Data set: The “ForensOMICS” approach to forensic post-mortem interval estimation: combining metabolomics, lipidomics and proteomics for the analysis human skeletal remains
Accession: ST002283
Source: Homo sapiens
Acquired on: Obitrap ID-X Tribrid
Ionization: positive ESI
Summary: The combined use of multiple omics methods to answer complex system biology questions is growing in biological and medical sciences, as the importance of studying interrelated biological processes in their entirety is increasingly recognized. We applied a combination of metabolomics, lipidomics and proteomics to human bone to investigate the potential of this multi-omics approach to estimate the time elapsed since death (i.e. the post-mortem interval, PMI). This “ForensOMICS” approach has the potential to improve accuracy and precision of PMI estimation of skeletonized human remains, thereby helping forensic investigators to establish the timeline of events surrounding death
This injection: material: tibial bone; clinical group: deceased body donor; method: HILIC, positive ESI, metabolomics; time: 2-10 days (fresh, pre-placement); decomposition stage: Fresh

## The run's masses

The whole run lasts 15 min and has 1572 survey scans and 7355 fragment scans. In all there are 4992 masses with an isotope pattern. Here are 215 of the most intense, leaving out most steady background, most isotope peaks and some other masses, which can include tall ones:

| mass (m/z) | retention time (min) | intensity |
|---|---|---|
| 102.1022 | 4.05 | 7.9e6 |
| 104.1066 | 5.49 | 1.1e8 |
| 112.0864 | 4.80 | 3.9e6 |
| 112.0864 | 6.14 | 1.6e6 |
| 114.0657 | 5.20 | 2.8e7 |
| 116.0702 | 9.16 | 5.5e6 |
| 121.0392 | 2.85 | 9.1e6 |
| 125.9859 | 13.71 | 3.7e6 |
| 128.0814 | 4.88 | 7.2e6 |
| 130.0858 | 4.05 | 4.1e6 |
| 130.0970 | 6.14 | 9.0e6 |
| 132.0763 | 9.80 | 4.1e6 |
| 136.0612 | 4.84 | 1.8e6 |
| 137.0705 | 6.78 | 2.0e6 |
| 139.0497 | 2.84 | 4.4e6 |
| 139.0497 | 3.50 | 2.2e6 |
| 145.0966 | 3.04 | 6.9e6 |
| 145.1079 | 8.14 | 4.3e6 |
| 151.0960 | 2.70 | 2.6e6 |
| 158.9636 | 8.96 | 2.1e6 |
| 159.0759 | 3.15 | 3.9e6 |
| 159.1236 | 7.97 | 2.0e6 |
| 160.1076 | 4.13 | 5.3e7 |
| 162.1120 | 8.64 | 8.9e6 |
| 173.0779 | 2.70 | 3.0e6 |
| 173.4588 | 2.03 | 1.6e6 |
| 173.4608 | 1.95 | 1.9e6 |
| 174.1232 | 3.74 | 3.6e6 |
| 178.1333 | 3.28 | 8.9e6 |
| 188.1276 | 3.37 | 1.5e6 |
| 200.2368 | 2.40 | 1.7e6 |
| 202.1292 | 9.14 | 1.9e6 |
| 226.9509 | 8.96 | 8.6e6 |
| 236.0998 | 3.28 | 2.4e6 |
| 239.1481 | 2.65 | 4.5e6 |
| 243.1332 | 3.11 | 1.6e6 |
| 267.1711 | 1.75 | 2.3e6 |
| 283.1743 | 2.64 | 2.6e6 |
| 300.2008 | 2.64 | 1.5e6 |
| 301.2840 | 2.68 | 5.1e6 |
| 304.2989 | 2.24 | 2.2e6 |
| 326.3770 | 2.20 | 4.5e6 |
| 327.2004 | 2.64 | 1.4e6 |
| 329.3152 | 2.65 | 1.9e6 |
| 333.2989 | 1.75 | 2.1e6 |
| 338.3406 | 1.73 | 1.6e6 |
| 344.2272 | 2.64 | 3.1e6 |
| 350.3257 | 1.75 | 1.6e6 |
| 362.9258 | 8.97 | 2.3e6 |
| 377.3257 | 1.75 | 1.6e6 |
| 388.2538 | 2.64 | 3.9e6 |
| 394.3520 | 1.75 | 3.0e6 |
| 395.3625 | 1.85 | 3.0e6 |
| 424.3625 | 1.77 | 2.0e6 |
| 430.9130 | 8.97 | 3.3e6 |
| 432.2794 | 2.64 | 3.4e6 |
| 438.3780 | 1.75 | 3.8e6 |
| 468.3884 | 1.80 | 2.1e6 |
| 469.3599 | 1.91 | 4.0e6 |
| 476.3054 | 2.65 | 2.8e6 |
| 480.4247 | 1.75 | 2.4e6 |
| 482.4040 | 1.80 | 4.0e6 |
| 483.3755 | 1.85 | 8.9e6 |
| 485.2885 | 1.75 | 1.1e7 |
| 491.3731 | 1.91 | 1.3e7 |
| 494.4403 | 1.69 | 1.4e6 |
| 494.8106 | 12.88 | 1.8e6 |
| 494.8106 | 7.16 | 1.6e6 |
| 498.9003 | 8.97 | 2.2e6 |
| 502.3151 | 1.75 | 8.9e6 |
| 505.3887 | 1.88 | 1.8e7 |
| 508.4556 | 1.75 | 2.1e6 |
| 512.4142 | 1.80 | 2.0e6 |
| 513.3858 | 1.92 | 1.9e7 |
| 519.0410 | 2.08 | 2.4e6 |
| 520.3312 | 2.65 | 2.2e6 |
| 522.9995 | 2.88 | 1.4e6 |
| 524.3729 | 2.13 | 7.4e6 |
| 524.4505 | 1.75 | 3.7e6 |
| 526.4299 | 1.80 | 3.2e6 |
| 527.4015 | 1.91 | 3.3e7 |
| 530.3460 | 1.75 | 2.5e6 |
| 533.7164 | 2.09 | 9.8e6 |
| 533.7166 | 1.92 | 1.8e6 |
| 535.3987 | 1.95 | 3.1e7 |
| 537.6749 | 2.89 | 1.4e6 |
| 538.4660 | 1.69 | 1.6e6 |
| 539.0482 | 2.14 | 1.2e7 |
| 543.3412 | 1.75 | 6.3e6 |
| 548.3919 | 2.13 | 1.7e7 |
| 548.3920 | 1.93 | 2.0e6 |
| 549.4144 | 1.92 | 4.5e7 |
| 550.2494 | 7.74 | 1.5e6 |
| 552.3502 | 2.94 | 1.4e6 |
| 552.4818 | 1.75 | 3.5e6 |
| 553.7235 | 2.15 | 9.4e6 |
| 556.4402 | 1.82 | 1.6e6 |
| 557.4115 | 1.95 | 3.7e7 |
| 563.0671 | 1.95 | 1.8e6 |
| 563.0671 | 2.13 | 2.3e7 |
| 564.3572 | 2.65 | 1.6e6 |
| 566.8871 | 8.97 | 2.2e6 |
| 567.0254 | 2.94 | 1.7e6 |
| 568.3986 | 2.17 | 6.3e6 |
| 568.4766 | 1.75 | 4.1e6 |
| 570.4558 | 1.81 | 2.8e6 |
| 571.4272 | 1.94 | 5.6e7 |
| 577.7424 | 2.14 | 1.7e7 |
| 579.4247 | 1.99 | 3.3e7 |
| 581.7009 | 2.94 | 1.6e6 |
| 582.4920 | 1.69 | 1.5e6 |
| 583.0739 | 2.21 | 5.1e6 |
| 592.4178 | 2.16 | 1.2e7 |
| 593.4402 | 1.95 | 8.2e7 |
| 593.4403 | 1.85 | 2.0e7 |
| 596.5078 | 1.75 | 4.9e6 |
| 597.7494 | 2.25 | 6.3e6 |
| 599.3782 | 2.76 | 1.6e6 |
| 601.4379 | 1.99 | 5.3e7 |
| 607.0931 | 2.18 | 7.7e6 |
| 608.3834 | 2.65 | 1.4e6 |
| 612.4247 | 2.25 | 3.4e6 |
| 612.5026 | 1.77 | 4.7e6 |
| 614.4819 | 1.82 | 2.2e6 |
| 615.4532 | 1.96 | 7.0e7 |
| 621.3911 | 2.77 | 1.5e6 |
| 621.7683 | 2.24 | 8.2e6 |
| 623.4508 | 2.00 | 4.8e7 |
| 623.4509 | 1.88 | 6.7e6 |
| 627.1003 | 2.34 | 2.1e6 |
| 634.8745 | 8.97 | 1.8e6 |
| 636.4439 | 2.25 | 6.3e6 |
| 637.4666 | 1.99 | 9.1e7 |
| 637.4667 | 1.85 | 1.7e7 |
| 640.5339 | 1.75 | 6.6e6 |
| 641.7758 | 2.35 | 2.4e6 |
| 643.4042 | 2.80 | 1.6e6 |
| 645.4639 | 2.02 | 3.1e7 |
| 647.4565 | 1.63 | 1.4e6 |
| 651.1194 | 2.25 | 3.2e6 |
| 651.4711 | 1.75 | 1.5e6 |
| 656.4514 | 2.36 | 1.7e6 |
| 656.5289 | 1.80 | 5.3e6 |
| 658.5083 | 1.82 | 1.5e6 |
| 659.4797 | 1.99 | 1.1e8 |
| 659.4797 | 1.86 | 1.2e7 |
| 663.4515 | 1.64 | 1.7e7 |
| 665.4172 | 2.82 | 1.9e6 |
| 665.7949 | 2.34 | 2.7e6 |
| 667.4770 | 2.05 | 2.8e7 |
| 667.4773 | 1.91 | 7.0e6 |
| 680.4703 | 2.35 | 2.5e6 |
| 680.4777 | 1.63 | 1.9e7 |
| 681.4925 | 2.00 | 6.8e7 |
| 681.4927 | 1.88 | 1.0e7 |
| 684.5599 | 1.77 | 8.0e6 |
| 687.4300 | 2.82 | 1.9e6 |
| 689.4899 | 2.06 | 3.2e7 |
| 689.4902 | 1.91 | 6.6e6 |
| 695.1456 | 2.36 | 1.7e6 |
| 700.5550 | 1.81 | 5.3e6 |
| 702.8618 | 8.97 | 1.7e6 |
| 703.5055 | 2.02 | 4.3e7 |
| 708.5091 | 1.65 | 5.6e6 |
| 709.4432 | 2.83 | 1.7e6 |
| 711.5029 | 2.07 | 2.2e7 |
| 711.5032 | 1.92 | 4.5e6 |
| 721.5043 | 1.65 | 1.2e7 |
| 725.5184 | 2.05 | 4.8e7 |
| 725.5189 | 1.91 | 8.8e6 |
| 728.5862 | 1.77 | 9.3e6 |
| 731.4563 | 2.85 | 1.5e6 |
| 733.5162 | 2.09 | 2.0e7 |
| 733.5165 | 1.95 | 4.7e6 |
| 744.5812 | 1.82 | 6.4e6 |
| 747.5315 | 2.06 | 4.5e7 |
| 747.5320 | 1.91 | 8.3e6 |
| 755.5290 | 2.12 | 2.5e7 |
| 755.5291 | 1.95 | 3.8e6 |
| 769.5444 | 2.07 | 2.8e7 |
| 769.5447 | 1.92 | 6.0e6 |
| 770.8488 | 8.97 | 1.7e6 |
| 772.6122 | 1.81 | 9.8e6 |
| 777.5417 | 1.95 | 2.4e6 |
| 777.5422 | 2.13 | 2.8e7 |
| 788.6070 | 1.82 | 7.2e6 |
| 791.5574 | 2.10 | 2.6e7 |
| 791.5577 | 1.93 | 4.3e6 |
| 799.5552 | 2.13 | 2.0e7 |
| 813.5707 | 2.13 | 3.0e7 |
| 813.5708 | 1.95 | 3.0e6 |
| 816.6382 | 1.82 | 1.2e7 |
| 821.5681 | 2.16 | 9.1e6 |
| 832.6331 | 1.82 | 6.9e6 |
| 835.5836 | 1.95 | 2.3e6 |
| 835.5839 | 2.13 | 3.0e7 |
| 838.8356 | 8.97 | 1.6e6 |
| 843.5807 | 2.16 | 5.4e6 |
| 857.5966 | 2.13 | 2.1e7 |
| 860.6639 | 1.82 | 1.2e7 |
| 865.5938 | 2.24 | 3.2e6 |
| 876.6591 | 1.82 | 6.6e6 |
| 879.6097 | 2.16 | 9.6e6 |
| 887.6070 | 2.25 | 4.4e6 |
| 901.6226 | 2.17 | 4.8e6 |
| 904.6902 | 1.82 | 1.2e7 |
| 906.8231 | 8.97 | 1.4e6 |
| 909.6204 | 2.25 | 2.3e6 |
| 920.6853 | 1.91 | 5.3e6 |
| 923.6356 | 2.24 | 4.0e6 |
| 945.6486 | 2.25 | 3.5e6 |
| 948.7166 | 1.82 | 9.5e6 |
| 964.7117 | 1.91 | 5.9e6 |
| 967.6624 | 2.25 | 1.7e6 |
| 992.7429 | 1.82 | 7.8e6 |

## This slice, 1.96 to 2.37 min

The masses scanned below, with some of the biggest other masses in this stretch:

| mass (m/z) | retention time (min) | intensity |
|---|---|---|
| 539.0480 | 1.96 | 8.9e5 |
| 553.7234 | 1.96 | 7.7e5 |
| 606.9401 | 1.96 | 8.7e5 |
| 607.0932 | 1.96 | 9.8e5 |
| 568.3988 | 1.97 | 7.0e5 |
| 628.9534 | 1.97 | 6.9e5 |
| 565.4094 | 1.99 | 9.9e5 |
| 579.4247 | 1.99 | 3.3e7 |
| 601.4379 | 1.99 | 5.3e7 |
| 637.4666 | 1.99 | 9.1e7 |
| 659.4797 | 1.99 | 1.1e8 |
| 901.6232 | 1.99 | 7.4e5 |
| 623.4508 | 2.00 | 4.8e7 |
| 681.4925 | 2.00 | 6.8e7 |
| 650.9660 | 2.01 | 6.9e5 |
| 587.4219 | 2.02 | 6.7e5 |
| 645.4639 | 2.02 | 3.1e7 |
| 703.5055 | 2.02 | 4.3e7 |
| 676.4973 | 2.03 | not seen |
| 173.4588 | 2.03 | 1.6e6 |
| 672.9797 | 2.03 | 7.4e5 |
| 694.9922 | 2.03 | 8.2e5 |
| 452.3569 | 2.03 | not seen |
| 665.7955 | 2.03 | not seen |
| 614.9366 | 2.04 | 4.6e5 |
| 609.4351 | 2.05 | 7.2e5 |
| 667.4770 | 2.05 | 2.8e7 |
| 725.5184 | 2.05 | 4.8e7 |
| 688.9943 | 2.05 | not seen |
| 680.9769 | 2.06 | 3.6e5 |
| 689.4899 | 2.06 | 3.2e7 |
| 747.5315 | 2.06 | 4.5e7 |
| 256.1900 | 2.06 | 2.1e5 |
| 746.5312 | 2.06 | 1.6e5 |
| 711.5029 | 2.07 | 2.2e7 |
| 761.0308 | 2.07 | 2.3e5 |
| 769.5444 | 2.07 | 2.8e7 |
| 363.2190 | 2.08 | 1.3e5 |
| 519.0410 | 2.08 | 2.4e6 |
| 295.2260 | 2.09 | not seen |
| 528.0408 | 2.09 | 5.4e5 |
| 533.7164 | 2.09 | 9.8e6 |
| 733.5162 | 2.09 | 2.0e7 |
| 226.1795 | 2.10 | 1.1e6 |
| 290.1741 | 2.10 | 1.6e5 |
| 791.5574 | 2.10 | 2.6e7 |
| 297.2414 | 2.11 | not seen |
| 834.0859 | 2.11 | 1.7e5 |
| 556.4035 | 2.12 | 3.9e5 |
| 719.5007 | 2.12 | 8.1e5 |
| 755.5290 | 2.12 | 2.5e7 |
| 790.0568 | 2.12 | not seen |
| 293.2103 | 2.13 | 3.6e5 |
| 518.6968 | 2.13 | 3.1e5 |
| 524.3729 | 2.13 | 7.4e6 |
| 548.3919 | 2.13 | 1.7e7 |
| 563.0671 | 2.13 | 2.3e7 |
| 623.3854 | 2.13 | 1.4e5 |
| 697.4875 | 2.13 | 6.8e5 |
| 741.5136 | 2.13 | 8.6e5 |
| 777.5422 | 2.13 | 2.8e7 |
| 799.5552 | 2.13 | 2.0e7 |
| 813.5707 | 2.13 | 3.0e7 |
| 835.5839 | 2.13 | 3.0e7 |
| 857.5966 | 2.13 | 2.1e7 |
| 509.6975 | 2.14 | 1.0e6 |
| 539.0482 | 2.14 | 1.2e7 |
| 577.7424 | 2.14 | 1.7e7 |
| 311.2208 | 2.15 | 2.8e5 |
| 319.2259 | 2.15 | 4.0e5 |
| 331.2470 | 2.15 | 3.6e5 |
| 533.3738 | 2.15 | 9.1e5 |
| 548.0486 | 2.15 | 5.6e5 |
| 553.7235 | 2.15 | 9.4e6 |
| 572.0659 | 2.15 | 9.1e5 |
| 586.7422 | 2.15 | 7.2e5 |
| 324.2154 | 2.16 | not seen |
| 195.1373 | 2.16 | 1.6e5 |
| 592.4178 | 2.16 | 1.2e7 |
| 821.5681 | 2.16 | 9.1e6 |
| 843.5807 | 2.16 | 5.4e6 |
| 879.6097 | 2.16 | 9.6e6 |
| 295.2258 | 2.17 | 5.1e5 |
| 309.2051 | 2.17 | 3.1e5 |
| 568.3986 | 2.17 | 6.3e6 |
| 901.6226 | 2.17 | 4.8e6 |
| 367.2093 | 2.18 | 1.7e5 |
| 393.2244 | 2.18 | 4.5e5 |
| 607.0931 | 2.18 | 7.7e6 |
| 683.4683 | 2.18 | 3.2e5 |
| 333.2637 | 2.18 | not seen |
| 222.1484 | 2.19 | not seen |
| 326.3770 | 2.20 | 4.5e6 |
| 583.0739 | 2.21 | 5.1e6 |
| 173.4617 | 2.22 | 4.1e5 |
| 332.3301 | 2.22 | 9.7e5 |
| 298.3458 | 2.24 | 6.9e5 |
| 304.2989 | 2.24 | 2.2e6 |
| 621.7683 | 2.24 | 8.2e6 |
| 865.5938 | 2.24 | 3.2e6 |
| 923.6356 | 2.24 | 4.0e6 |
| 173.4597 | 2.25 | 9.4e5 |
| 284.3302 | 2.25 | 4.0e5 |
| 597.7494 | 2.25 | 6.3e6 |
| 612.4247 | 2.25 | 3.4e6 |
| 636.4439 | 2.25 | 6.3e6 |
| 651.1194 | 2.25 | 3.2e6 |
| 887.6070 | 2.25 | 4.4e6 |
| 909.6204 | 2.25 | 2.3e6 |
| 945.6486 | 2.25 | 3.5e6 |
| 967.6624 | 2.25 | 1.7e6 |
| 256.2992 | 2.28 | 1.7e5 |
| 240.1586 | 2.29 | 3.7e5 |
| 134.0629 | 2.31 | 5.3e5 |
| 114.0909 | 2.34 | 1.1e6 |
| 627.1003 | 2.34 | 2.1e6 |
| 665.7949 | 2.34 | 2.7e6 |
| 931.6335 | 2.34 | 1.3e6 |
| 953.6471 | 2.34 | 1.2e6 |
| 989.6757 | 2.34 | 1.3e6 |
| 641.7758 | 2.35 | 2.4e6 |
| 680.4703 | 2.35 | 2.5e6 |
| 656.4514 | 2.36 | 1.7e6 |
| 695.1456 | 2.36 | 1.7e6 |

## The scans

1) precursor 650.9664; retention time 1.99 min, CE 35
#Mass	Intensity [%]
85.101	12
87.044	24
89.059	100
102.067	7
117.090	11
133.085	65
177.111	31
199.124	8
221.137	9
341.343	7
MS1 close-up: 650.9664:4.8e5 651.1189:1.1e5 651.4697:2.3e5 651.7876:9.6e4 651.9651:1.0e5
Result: Likely multiply charged ion. This ion alone may not settle the call.

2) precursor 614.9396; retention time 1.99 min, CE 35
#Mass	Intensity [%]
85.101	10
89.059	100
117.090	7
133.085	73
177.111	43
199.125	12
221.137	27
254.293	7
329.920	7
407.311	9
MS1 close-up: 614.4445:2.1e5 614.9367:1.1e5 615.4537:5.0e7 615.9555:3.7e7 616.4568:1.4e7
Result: No confident match or formula. The spectrum may be mixed.

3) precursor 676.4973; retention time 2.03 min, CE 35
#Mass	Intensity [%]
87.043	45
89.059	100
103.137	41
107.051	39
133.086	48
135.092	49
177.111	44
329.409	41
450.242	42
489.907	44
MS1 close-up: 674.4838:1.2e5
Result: Ion formula probably C36H70NO10+. This spectrum alone may not be enough to confirm it.

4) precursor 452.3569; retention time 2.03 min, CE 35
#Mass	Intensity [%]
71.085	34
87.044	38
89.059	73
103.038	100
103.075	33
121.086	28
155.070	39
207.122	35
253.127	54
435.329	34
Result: Ion formula probably C23H50NO7+.
Peak assignments: m/z 435.329 C23H47O7+ (loss of NH3); m/z 253.127 C10H21O7+; m/z 207.122 C9H19O5+; m/z 155.070 C8H11O3+; m/z 121.086 C5H13O3+; m/z 103.075 C5H11O2+; m/z 103.038 C4H7O3+; m/z 89.059 C4H9O2+; m/z 87.044 C4H7O2+; m/z 71.085 C5H11+
Ranked candidates for C23H46O7 [M+NH4]+: CCCCCCCCCCCCCOC(=O)COCCOCCOCCOCCO (23%); CCCCCCCCCCCCCOCCOCCOCCOCCOCC(=O)O (8%); not listed (69%)

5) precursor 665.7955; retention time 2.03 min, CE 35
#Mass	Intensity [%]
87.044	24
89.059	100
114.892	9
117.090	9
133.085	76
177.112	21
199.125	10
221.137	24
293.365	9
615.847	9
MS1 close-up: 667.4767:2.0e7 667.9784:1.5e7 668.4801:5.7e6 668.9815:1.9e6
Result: No annotation.

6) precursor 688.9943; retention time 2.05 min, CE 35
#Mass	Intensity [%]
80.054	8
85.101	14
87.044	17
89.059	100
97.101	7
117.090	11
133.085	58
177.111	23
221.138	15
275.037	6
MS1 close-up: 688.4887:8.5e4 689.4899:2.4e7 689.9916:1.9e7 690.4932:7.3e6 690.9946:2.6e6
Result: No annotation.

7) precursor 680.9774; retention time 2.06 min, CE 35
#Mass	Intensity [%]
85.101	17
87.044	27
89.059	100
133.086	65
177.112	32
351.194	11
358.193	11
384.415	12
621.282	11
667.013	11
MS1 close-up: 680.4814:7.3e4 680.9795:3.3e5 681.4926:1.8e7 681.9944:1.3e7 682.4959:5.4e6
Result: Not annotated. The spectrum may be mixed.

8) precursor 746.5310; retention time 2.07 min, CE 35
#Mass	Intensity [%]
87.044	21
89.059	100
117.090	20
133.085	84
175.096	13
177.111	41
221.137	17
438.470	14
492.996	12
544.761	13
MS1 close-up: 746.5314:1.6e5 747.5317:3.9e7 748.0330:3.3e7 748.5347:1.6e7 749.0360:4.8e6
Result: Unassigned.

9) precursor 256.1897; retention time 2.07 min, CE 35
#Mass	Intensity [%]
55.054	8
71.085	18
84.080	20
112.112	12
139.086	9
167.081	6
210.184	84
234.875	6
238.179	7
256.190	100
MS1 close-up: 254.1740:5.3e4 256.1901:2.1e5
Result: Ion C14H26NO3+, likely [M+H]+ of C14H25NO3; structure open.
Peak assignments: m/z 256.190 precursor; m/z 238.179 C14H24NO2+ (loss of H2O); m/z 210.184 C13H24NO+ (loss of CH2O2); m/z 112.112 C7H14N+; m/z 84.080 C5H10N+; m/z 71.085 C5H11+; m/z 55.054 C4H7+

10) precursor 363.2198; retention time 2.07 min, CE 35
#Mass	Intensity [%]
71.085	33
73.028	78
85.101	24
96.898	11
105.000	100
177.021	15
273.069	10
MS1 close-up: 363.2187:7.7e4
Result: Ion formula probably C18H35O5S+.
Peak assignments: m/z 177.021 C6H9O4S+; m/z 105.000 C3H5O2S+; m/z 85.101 C6H13+; m/z 73.028 C3H5O2+; m/z 71.085 C5H11+
Ranked candidates for C18H34O5S [M+H]+: CCCCCCCCCCCCOC(=O)CCS(=O)CCC(=O)O (in silico) (17%); not listed (83%)

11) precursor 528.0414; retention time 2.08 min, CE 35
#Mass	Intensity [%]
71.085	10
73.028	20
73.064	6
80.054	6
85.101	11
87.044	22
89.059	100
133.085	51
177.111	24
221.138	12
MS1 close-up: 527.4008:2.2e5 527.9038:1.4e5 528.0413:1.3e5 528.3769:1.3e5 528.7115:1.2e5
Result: Likely multiply charged ion. This ion alone may not settle the call. The spectrum may be mixed.

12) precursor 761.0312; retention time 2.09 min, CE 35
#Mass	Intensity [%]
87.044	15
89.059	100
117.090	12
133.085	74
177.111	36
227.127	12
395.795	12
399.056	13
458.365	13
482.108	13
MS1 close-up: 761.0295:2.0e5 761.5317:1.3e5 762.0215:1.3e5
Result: Unassigned.

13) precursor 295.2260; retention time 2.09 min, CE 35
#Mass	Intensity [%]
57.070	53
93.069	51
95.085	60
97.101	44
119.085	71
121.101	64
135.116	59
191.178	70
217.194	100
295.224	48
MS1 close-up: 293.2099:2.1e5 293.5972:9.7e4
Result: The ion is C18H31O3+.
Peak assignments: m/z 295.224 precursor; m/z 217.194 C16H25+ (loss of C2H6O3); m/z 191.178 C14H23+; m/z 135.116 C10H15+; m/z 121.101 C9H13+; m/z 119.085 C9H11+; m/z 97.101 C7H13+; m/z 95.085 C7H11+; m/z 93.069 C7H9+; m/z 57.070 C4H9+

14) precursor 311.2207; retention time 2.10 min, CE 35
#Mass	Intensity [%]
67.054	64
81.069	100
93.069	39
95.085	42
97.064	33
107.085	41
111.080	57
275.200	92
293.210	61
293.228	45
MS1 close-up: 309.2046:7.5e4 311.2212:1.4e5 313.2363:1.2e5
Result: The ion is C18H31O4+.
Peak assignments: m/z 293.210 C18H29O3+ (loss of H2O); m/z 275.200 C18H27O2+ (loss of 2 H2O); m/z 111.080 C7H11O+; m/z 107.085 C8H11+; m/z 97.064 C6H9O+; m/z 95.085 C7H11+; m/z 93.069 C7H9+; m/z 81.069 C6H9+; m/z 67.054 C5H7+

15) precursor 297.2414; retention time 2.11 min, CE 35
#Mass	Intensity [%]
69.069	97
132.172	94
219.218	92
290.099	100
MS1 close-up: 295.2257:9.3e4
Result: Ion formula probably C18H33O3+. Much of the strong signal is not assigned to this ion.

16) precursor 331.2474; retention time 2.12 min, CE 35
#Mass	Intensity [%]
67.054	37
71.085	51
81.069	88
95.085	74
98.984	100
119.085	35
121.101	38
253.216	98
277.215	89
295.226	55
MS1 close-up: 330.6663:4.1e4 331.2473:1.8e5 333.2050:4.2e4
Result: Ion C18H35O5+, likely [M+H]+ of C18H34O5; structure open.
Peak assignments: m/z 295.226 C18H31O3+ (loss of 2 H2O); m/z 277.215 C18H29O2+ (loss of 3 H2O); m/z 253.216 C16H29O2+ (loss of C2H6O3); m/z 121.101 C9H13+; m/z 119.085 C9H11+; m/z 95.085 C7H11+; m/z 81.069 C6H9+; m/z 71.085 C5H11+; m/z 67.054 C5H7+

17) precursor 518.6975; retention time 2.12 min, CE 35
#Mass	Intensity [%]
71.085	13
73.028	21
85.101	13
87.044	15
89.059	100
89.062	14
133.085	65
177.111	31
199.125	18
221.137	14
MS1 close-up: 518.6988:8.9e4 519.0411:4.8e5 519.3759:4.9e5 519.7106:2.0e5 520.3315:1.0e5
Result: No annotation. The spectrum may be mixed.

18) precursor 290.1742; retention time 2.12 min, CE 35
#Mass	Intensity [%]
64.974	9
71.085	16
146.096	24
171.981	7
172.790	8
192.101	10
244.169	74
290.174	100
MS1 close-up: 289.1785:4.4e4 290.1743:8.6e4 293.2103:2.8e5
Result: The ion is C17H24NO3+.
Peak assignments: m/z 290.174 precursor; m/z 244.169 C16H22NO+ (loss of CH2O2); m/z 192.101 C11H14NO2+ (loss of C6H10O); m/z 146.096 C10H12N+; m/z 71.085 C5H11+

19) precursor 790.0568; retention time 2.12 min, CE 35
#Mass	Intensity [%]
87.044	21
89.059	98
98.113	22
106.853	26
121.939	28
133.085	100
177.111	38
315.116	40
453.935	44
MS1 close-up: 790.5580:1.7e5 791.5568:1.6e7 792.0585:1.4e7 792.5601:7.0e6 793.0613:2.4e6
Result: Unassigned.

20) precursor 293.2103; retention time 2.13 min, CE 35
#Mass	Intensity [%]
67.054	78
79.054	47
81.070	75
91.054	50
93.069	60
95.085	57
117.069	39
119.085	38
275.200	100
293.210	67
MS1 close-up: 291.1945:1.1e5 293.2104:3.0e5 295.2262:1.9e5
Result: Comes out with scan 14, whose fragments include this mass, so it may be a piece broken off in the ion source. Without that clue: The ion is C18H29O3+. Likely class: Fatty Acyls.
Peak assignments: m/z 293.210 precursor; m/z 275.200 C18H27O2+ (loss of H2O); m/z 119.085 C9H11+; m/z 117.069 C9H9+; m/z 95.085 C7H11+; m/z 93.069 C7H9+; m/z 91.054 C7H7+; m/z 81.070 C6H9+; m/z 79.054 C6H7+; m/z 67.054 C5H7+

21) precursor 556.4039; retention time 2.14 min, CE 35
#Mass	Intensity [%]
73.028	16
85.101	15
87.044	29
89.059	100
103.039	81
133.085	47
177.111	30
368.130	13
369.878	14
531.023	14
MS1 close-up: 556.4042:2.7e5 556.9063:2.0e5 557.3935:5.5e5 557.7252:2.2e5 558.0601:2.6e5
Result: Likely multiply charged ion. This ion alone may not settle the call.

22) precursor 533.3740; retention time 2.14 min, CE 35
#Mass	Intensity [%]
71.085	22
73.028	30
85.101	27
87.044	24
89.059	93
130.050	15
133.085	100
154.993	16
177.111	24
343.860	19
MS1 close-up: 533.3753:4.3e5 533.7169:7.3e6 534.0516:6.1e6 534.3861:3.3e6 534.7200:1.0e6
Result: Unassigned. The spectrum may be mixed.

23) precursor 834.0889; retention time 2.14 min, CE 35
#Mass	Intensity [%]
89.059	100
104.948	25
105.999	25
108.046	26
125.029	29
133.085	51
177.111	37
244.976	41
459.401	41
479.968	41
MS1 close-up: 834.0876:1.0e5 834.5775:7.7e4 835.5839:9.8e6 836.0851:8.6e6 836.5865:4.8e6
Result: No annotation.

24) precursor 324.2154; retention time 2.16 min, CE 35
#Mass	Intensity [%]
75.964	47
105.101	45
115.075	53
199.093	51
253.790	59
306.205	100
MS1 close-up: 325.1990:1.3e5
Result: Ion formula probably C18H30NO4+. Much of the strong signal is not assigned to this ion.

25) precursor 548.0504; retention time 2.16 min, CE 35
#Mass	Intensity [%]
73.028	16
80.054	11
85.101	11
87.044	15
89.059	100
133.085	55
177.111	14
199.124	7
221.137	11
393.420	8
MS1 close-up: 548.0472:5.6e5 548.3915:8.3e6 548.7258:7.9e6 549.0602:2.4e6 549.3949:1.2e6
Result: No annotation. The spectrum may be mixed.

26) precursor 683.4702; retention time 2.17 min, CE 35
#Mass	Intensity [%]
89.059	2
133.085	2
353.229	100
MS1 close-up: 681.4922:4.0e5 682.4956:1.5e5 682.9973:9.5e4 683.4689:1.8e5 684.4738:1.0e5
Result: Ion formula probably C36H68NaO10+.
Peak assignments: m/z 353.229 C18H34NaO5+

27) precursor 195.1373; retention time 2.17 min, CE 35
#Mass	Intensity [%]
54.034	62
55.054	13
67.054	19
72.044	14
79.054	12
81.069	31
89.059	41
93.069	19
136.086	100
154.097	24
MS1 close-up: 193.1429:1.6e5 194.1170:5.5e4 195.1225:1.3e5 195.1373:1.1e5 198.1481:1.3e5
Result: Ion C12H19O2+, likely [M+H]+ of C12H18O2; structure open. Much of the strong signal is not assigned to this ion. The spectrum may be mixed.

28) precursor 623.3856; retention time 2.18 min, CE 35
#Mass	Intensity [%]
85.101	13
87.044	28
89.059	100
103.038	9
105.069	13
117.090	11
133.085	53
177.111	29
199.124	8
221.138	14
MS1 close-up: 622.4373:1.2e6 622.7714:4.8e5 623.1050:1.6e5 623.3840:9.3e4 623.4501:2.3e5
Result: Not annotated. The spectrum may be mixed.

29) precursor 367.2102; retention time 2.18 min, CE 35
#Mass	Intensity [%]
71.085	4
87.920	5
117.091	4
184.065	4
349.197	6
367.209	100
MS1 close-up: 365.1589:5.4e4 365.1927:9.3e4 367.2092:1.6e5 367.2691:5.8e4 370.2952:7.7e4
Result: Ion formula probably C20H31O6+. This scan alone may not settle the call.

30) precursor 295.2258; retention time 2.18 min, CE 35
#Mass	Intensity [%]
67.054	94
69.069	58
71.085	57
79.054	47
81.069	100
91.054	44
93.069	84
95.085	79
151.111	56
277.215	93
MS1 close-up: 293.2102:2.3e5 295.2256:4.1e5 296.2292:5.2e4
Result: Comes out with scan 16, and the two masses fit one molecule, C18H34O5, as [M+H]+ there and [M+H-2H2O]+ here. The ion is then C18H31O3+.
Peak assignments: m/z 277.215 C18H29O2+ (loss of H2O); m/z 151.111 C10H15O+; m/z 95.085 C7H11+; m/z 93.069 C7H9+; m/z 91.054 C7H7+; m/z 81.069 C6H9+; m/z 79.054 C6H7+; m/z 71.085 C5H11+; m/z 69.069 C5H9+; m/z 67.054 C5H7+

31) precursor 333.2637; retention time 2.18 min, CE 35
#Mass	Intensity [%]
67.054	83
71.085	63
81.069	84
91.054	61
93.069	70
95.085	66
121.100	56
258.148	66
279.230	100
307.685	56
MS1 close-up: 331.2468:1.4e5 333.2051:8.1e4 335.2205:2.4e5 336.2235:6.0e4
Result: Ion C18H37O5+, likely [M+H]+ of C18H36O5; structure open. This scan alone may not settle the call.
Peak assignments: m/z 279.230 C18H31O2+ (loss of 3 H2O); m/z 121.100 C9H13+; m/z 95.085 C7H11+; m/z 93.069 C7H9+; m/z 91.054 C7H7+; m/z 81.069 C6H9+; m/z 71.085 C5H11+; m/z 67.054 C5H7+

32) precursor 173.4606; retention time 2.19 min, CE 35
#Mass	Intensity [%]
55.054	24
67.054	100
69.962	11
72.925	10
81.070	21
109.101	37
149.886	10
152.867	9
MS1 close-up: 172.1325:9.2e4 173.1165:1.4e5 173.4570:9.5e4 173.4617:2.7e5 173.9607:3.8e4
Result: Unknown.

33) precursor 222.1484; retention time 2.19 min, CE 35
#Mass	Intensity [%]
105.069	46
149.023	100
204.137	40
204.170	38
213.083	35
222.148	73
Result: Ion formula probably C13H20NO2+.

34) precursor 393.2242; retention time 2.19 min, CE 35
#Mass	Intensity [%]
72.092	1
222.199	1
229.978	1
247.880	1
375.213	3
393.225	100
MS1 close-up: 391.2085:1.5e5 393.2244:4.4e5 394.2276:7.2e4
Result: Ion formula probably C20H34NaO6+.
Peak assignments: m/z 393.225 precursor; m/z 375.213 C20H32NaO5+ (loss of H2O)
Ranked candidates for C20H34O6 [M+Na]+: 6-keto-PGF1a, CCCCCC(O)C=CC1C(O)CC(O)C1CC(=O)CCCCC(=O)O (14%); not listed (86%)

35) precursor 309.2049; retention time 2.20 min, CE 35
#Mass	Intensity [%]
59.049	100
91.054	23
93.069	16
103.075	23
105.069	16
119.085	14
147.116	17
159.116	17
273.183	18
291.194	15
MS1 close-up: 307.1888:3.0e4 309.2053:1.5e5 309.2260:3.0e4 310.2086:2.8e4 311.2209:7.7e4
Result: The ion is C18H29O4+.
Peak assignments: m/z 291.194 C18H27O3+ (loss of H2O); m/z 273.183 C18H25O2+ (loss of 2 H2O); m/z 159.116 C12H15+; m/z 147.116 C11H15+; m/z 119.085 C9H11+; m/z 105.069 C8H9+; m/z 103.075 C5H11O2+; m/z 93.069 C7H9+; m/z 91.054 C7H7+; m/z 59.049 C3H7O+

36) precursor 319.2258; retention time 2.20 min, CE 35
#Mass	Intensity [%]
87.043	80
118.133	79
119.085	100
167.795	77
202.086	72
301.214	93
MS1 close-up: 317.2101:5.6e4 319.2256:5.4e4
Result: The ion is C20H31O3+.
Peak assignments: m/z 301.214 C20H29O2+ (loss of H2O); m/z 119.085 C9H11+; m/z 87.043 C4H7O2+
Ranked candidates for C20H30O3 [M+H]+: yucalexin P-17, C=CC1(C)C=C2CCC3C(C)(C)C(O)C(=O)CC3(C)C2CC1O (11%); C=C1CC23CC(=O)C4C(CO)(CO)CCCC4(C)C2CCC1C3 (7%); Yucalexin A19, CC1(O)CC23C=CC1CC2C1(C)CC(=O)C(O)C(C)(C)C1CC3 (4%); not listed (78%)

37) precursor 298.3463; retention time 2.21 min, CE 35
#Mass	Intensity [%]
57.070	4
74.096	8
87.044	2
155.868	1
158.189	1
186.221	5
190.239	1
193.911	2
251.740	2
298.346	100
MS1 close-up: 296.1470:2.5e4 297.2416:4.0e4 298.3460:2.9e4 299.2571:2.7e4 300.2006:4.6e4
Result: The ion is C20H44N+. Likely class: Organonitrogen compounds.
Peak assignments: m/z 298.346 precursor; m/z 186.221 C12H28N+; m/z 158.189 C10H24N+; m/z 74.096 C4H12N+; m/z 57.070 C4H9+

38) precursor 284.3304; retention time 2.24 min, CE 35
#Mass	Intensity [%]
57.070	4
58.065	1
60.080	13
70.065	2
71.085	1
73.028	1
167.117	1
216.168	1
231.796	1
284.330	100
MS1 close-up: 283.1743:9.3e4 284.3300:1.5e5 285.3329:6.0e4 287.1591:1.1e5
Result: Ion C19H42N+, likely [M]+ of C19H42N; structure open.
Peak assignments: m/z 284.330 precursor; m/z 71.085 C5H11+; m/z 60.080 C3H10N+; m/z 58.065 C3H8N+; m/z 57.070 C4H9+
Ranked candidates for C19H42N [M]+: cetrimonium, CCCCCCCCCCCCCCCC[N+](C)(C)C (17%); not listed (83%)

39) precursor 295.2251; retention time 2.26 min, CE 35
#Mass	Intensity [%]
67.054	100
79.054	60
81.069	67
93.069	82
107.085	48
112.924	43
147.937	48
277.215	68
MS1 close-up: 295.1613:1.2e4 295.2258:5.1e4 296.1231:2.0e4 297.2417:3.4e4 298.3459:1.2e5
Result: Appears at about the same time as scan 16, and together they fit one molecule, C18H34O5, as [M+H]+ there and [M+H-2H2O]+ here. So this ion is probably C18H31O3+.
Peak assignments: m/z 277.215 C18H29O2+ (loss of H2O); m/z 107.085 C8H11+; m/z 93.069 C7H9+; m/z 81.069 C6H9+; m/z 79.054 C6H7+; m/z 67.054 C5H7+

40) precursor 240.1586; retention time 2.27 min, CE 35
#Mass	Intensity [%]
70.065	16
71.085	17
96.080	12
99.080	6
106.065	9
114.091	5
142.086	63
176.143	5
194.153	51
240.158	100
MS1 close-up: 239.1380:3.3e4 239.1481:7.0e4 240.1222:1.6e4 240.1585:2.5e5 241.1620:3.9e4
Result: Ion C13H22NO3+, likely [M+H]+ of C13H21NO3; structure open.
Peak assignments: m/z 240.158 precursor; m/z 194.153 C12H20NO+ (loss of CH2O2); m/z 176.143 C12H18N+ (loss of CH2O2 + H2O); m/z 142.086 C7H12NO2+ (loss of C6H10O); m/z 114.091 C6H12NO+; m/z 106.065 C7H8N+; m/z 99.080 C6H11O+; m/z 96.080 C6H10N+; m/z 71.085 C5H11+; m/z 70.065 C4H8N+

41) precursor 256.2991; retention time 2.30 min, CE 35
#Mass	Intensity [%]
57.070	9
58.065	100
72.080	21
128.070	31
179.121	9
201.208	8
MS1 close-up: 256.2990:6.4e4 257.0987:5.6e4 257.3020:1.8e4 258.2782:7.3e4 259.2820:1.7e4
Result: The ion is C17H38N+. Likely class: Organonitrogen compounds.
Peak assignments: m/z 72.080 C4H10N+; m/z 58.065 C3H8N+; m/z 57.070 C4H9+
Ranked candidates: Trimethyltetradecylammonium, CCCCCCCCCCCCCC[N+](C)(C)C as [M]+ (25%); N,N-dimethylpentadecan-1-amine, CCCCCCCCCCCCCCCN(C)C as [M+H]+ (3%); not listed (72%)

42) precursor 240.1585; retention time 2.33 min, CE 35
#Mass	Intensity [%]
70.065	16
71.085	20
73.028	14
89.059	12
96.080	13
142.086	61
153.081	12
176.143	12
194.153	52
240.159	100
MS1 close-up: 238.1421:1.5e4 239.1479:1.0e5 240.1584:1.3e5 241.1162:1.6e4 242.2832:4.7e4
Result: The ion is C13H22NO3+.
Peak assignments: m/z 240.159 precursor; m/z 194.153 C12H20NO+ (loss of CH2O2); m/z 176.143 C12H18N+ (loss of CH2O2 + H2O); m/z 142.086 C7H12NO2+ (loss of C6H10O); m/z 96.080 C6H10N+; m/z 73.028 C3H5O2+; m/z 71.085 C5H11+; m/z 70.065 C4H8N+

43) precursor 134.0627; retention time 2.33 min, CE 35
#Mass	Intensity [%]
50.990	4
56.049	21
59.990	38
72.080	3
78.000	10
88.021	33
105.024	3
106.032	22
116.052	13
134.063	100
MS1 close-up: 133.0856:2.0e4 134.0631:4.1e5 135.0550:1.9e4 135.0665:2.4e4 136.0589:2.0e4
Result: Ion C5H12NOS+, likely [M+H]+ of C5H11NOS; structure open.
Peak assignments: m/z 134.063 precursor; m/z 116.052 C5H10NS+ (loss of H2O); m/z 106.032 C3H8NOS+ (loss of C2H4); m/z 88.021 C3H6NS+ (loss of C2H6O); m/z 78.000 CH4NOS+ (loss of C4H8); m/z 72.080 C4H10N+ (loss of CH2OS); m/z 59.990 CH2NS+ (loss of C4H10O); m/z 56.049 C3H6N+ (loss of C2H6OS); m/z 50.990 H3OS+ (loss of C5H9N)

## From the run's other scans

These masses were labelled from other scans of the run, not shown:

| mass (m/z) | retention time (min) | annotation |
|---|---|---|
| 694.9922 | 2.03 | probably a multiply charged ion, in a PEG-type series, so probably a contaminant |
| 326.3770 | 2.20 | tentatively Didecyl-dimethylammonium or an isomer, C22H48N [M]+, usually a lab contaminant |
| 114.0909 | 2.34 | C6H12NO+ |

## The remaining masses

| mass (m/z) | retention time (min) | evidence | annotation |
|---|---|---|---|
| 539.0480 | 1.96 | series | probably an ethoxylated polymer, one of a series with steps of C2H4O |
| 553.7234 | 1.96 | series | probably an ethoxylated polymer, one of a series with steps of C2H4O |
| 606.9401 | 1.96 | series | probably an ethoxylated polymer, one of a series with steps of C2H4O |
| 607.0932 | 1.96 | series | probably an ethoxylated polymer, one of a series with steps of C2H4O |
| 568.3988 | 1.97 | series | probably an ethoxylated polymer, one of a series with steps of C2H4O |
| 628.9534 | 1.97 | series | probably an ethoxylated polymer, one of a series with steps of C2H4O |
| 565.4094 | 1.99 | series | probably an ethoxylated polymer, one of a series with steps of C2H4O |
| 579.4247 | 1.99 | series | probably an ethoxylated polymer, one of a series with steps of C2H4O |
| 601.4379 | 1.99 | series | probably an ethoxylated polymer, one of a series with steps of C2H4O |
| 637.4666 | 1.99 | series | probably an ethoxylated polymer, one of a series with steps of C2H4O |
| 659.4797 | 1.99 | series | probably an ethoxylated polymer, one of a series with steps of C2H4O |
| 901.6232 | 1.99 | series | probably an ethoxylated polymer, one of a series with steps of C2H4O |
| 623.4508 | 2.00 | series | probably an ethoxylated polymer, one of a series with steps of C2H4O |
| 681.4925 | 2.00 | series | probably an ethoxylated polymer, one of a series with steps of C2H4O |
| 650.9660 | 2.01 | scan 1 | probably a multiply charged ion, in a PEG-type series, so probably a contaminant |
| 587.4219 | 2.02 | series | probably an ethoxylated polymer, one of a series with steps of C2H4O |
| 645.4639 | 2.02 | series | probably an ethoxylated polymer, one of a series with steps of C2H4O |
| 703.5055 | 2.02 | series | probably an ethoxylated polymer, one of a series with steps of C2H4O |
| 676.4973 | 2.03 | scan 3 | tentatively C36H70NO10+ (not in the survey scan, so doubtful) |
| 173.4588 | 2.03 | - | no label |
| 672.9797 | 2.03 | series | probably an ethoxylated polymer, one of a series with steps of C2H4O |
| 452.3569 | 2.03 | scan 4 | tentatively C23H50NO7+ (not in the survey scan, so doubtful) |
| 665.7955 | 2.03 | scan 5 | no label |
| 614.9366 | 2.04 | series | probably an ethoxylated polymer, one of a series with steps of C2H4O |
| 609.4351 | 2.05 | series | probably an ethoxylated polymer, one of a series with steps of C2H4O |
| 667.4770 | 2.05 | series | probably an ethoxylated polymer, one of a series with steps of C2H4O |
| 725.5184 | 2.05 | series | probably an ethoxylated polymer, one of a series with steps of C2H4O |
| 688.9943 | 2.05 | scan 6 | no label |
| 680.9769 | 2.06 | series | probably an ethoxylated polymer, one of a series with steps of C2H4O |
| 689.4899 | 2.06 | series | probably an ethoxylated polymer, one of a series with steps of C2H4O |
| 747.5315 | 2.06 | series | probably an ethoxylated polymer, one of a series with steps of C2H4O |
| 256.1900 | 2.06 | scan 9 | probably C14H25NO3 [M+H]+ |
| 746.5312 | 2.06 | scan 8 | no label |
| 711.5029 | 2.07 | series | probably an ethoxylated polymer, one of a series with steps of C2H4O |
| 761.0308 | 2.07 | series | probably an ethoxylated polymer, one of a series with steps of C2H4O |
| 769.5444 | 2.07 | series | probably an ethoxylated polymer, one of a series with steps of C2H4O |
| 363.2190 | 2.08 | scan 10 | tentatively C18H35O5S+ |
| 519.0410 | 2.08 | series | probably an ethoxylated polymer, one of a series with steps of C2H4O |
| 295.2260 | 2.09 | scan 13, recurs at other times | C18H31O3+ (not in the survey scan, so doubtful) (perhaps background, or a peak's tail) |
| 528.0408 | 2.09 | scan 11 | probably a multiply charged ion |
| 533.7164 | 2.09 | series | probably an ethoxylated polymer, one of a series with steps of C2H4O |
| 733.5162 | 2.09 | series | probably an ethoxylated polymer, one of a series with steps of C2H4O |
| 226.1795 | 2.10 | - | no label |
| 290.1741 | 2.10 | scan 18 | C17H24NO3+ |
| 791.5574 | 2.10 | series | probably an ethoxylated polymer, one of a series with steps of C2H4O |
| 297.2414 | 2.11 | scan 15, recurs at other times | tentatively C18H33O3+ (the spectrum may be mixed) (not in the survey scan, so doubtful) (perhaps background, or a peak's tail) |
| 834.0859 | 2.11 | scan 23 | no label |
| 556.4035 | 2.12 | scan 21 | probably a multiply charged ion, in a PEG-type series, so probably a contaminant |
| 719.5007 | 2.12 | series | probably an ethoxylated polymer, one of a series with steps of C2H4O |
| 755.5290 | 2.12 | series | probably an ethoxylated polymer, one of a series with steps of C2H4O |
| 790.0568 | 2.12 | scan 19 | no label |
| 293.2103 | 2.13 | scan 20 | C18H29O3+ |
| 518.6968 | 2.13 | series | probably an ethoxylated polymer, one of a series with steps of C2H4O |
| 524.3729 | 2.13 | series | probably an ethoxylated polymer, one of a series with steps of C2H4O |
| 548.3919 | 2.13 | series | probably an ethoxylated polymer, one of a series with steps of C2H4O |
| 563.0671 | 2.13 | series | probably an ethoxylated polymer, one of a series with steps of C2H4O |
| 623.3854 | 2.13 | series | probably an ethoxylated polymer, one of a series with steps of C2H4O |
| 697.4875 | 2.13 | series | probably an ethoxylated polymer, one of a series with steps of C2H4O |
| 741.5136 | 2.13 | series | probably an ethoxylated polymer, one of a series with steps of C2H4O |
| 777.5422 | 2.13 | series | probably an ethoxylated polymer, one of a series with steps of C2H4O |
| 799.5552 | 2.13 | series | probably an ethoxylated polymer, one of a series with steps of C2H4O |
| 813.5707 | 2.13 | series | probably an ethoxylated polymer, one of a series with steps of C2H4O |
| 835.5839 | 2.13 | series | probably an ethoxylated polymer, one of a series with steps of C2H4O |
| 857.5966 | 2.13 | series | probably an ethoxylated polymer, one of a series with steps of C2H4O |
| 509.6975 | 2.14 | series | probably an ethoxylated polymer, one of a series with steps of C2H4O |
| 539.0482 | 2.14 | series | probably an ethoxylated polymer, one of a series with steps of C2H4O |
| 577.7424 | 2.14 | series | probably an ethoxylated polymer, one of a series with steps of C2H4O |
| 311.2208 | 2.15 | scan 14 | C18H31O4+ |
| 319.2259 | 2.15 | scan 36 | C20H31O3+ |
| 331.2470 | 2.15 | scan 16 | probably C18H34O5 [M+H]+ |
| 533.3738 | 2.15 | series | probably an ethoxylated polymer, one of a series with steps of C2H4O |
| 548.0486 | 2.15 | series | probably an ethoxylated polymer, one of a series with steps of C2H4O |
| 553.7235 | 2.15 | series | probably an ethoxylated polymer, one of a series with steps of C2H4O |
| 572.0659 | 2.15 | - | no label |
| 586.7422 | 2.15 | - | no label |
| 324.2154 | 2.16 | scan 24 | tentatively C18H30NO4+ (the spectrum may be mixed) (not in the survey scan, so doubtful) |
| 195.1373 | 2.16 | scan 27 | probably C12H18O2 [M+H]+ (the spectrum may be mixed) |
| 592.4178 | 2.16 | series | probably an ethoxylated polymer, one of a series with steps of C2H4O |
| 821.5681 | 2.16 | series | probably an ethoxylated polymer, one of a series with steps of C2H4O |
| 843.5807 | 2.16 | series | probably an ethoxylated polymer, one of a series with steps of C2H4O |
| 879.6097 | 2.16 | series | probably an ethoxylated polymer, one of a series with steps of C2H4O |
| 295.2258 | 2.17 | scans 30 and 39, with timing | probably [M+H-2H2O]+ of the molecule that gives 331.2470 (C18H34O5) |
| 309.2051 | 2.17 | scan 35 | C18H29O4+ |
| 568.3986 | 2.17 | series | probably an ethoxylated polymer, one of a series with steps of C2H4O |
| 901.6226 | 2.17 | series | probably an ethoxylated polymer, one of a series with steps of C2H4O |
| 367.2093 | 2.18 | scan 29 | tentatively C20H31O6+ |
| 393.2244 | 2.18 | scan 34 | tentatively C20H34NaO6+ |
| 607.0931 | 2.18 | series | probably an ethoxylated polymer, one of a series with steps of C2H4O |
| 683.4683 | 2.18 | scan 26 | tentatively C36H68NaO10+ |
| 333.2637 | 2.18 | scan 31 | probably C18H36O5 [M+H]+ (not in the survey scan, so doubtful) |
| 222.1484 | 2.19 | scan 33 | tentatively C13H20NO2+ (not in the survey scan, so doubtful) |
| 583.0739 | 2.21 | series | probably an ethoxylated polymer, one of a series with steps of C2H4O |
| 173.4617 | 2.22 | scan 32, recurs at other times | no label (perhaps background, or a peak's tail) |
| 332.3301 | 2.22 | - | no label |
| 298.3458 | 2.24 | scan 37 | C20H44N+ |
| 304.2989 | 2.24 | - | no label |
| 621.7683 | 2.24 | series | probably an ethoxylated polymer, one of a series with steps of C2H4O |
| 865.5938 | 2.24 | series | probably an ethoxylated polymer, one of a series with steps of C2H4O |
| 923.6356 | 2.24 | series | probably an ethoxylated polymer, one of a series with steps of C2H4O |
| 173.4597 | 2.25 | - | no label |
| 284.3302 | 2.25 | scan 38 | probably C19H42N [M]+ |
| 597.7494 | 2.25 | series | probably an ethoxylated polymer, one of a series with steps of C2H4O |
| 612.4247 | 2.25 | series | probably an ethoxylated polymer, one of a series with steps of C2H4O |
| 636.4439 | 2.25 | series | probably an ethoxylated polymer, one of a series with steps of C2H4O |
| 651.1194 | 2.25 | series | probably an ethoxylated polymer, one of a series with steps of C2H4O |
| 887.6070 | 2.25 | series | probably an ethoxylated polymer, one of a series with steps of C2H4O |
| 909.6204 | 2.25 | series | probably an ethoxylated polymer, one of a series with steps of C2H4O |
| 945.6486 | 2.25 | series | probably an ethoxylated polymer, one of a series with steps of C2H4O |
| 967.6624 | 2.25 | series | probably an ethoxylated polymer, one of a series with steps of C2H4O |
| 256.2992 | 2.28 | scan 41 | C17H38N+ |
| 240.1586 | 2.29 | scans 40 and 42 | probably C13H21NO3 [M+H]+ |
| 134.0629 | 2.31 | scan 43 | probably C5H11NOS [M+H]+ |
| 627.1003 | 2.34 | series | probably an ethoxylated polymer, one of a series with steps of C2H4O |
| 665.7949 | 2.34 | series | probably an ethoxylated polymer, one of a series with steps of C2H4O |
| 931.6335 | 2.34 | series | probably an ethoxylated polymer, one of a series with steps of C2H4O |
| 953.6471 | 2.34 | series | probably an ethoxylated polymer, one of a series with steps of C2H4O |
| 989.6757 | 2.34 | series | probably an ethoxylated polymer, one of a series with steps of C2H4O |
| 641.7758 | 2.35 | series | probably an ethoxylated polymer, one of a series with steps of C2H4O |
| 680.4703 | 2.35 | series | probably an ethoxylated polymer, one of a series with steps of C2H4O |
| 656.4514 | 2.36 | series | probably an ethoxylated polymer, one of a series with steps of C2H4O |
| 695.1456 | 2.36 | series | probably an ethoxylated polymer, one of a series with steps of C2H4O |

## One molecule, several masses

- At 2.15 min, 2 masses probably come from one molecule, C18H34O5: 331.2470 [M+H]+ and 295.2258 [M+H-2H2O]+.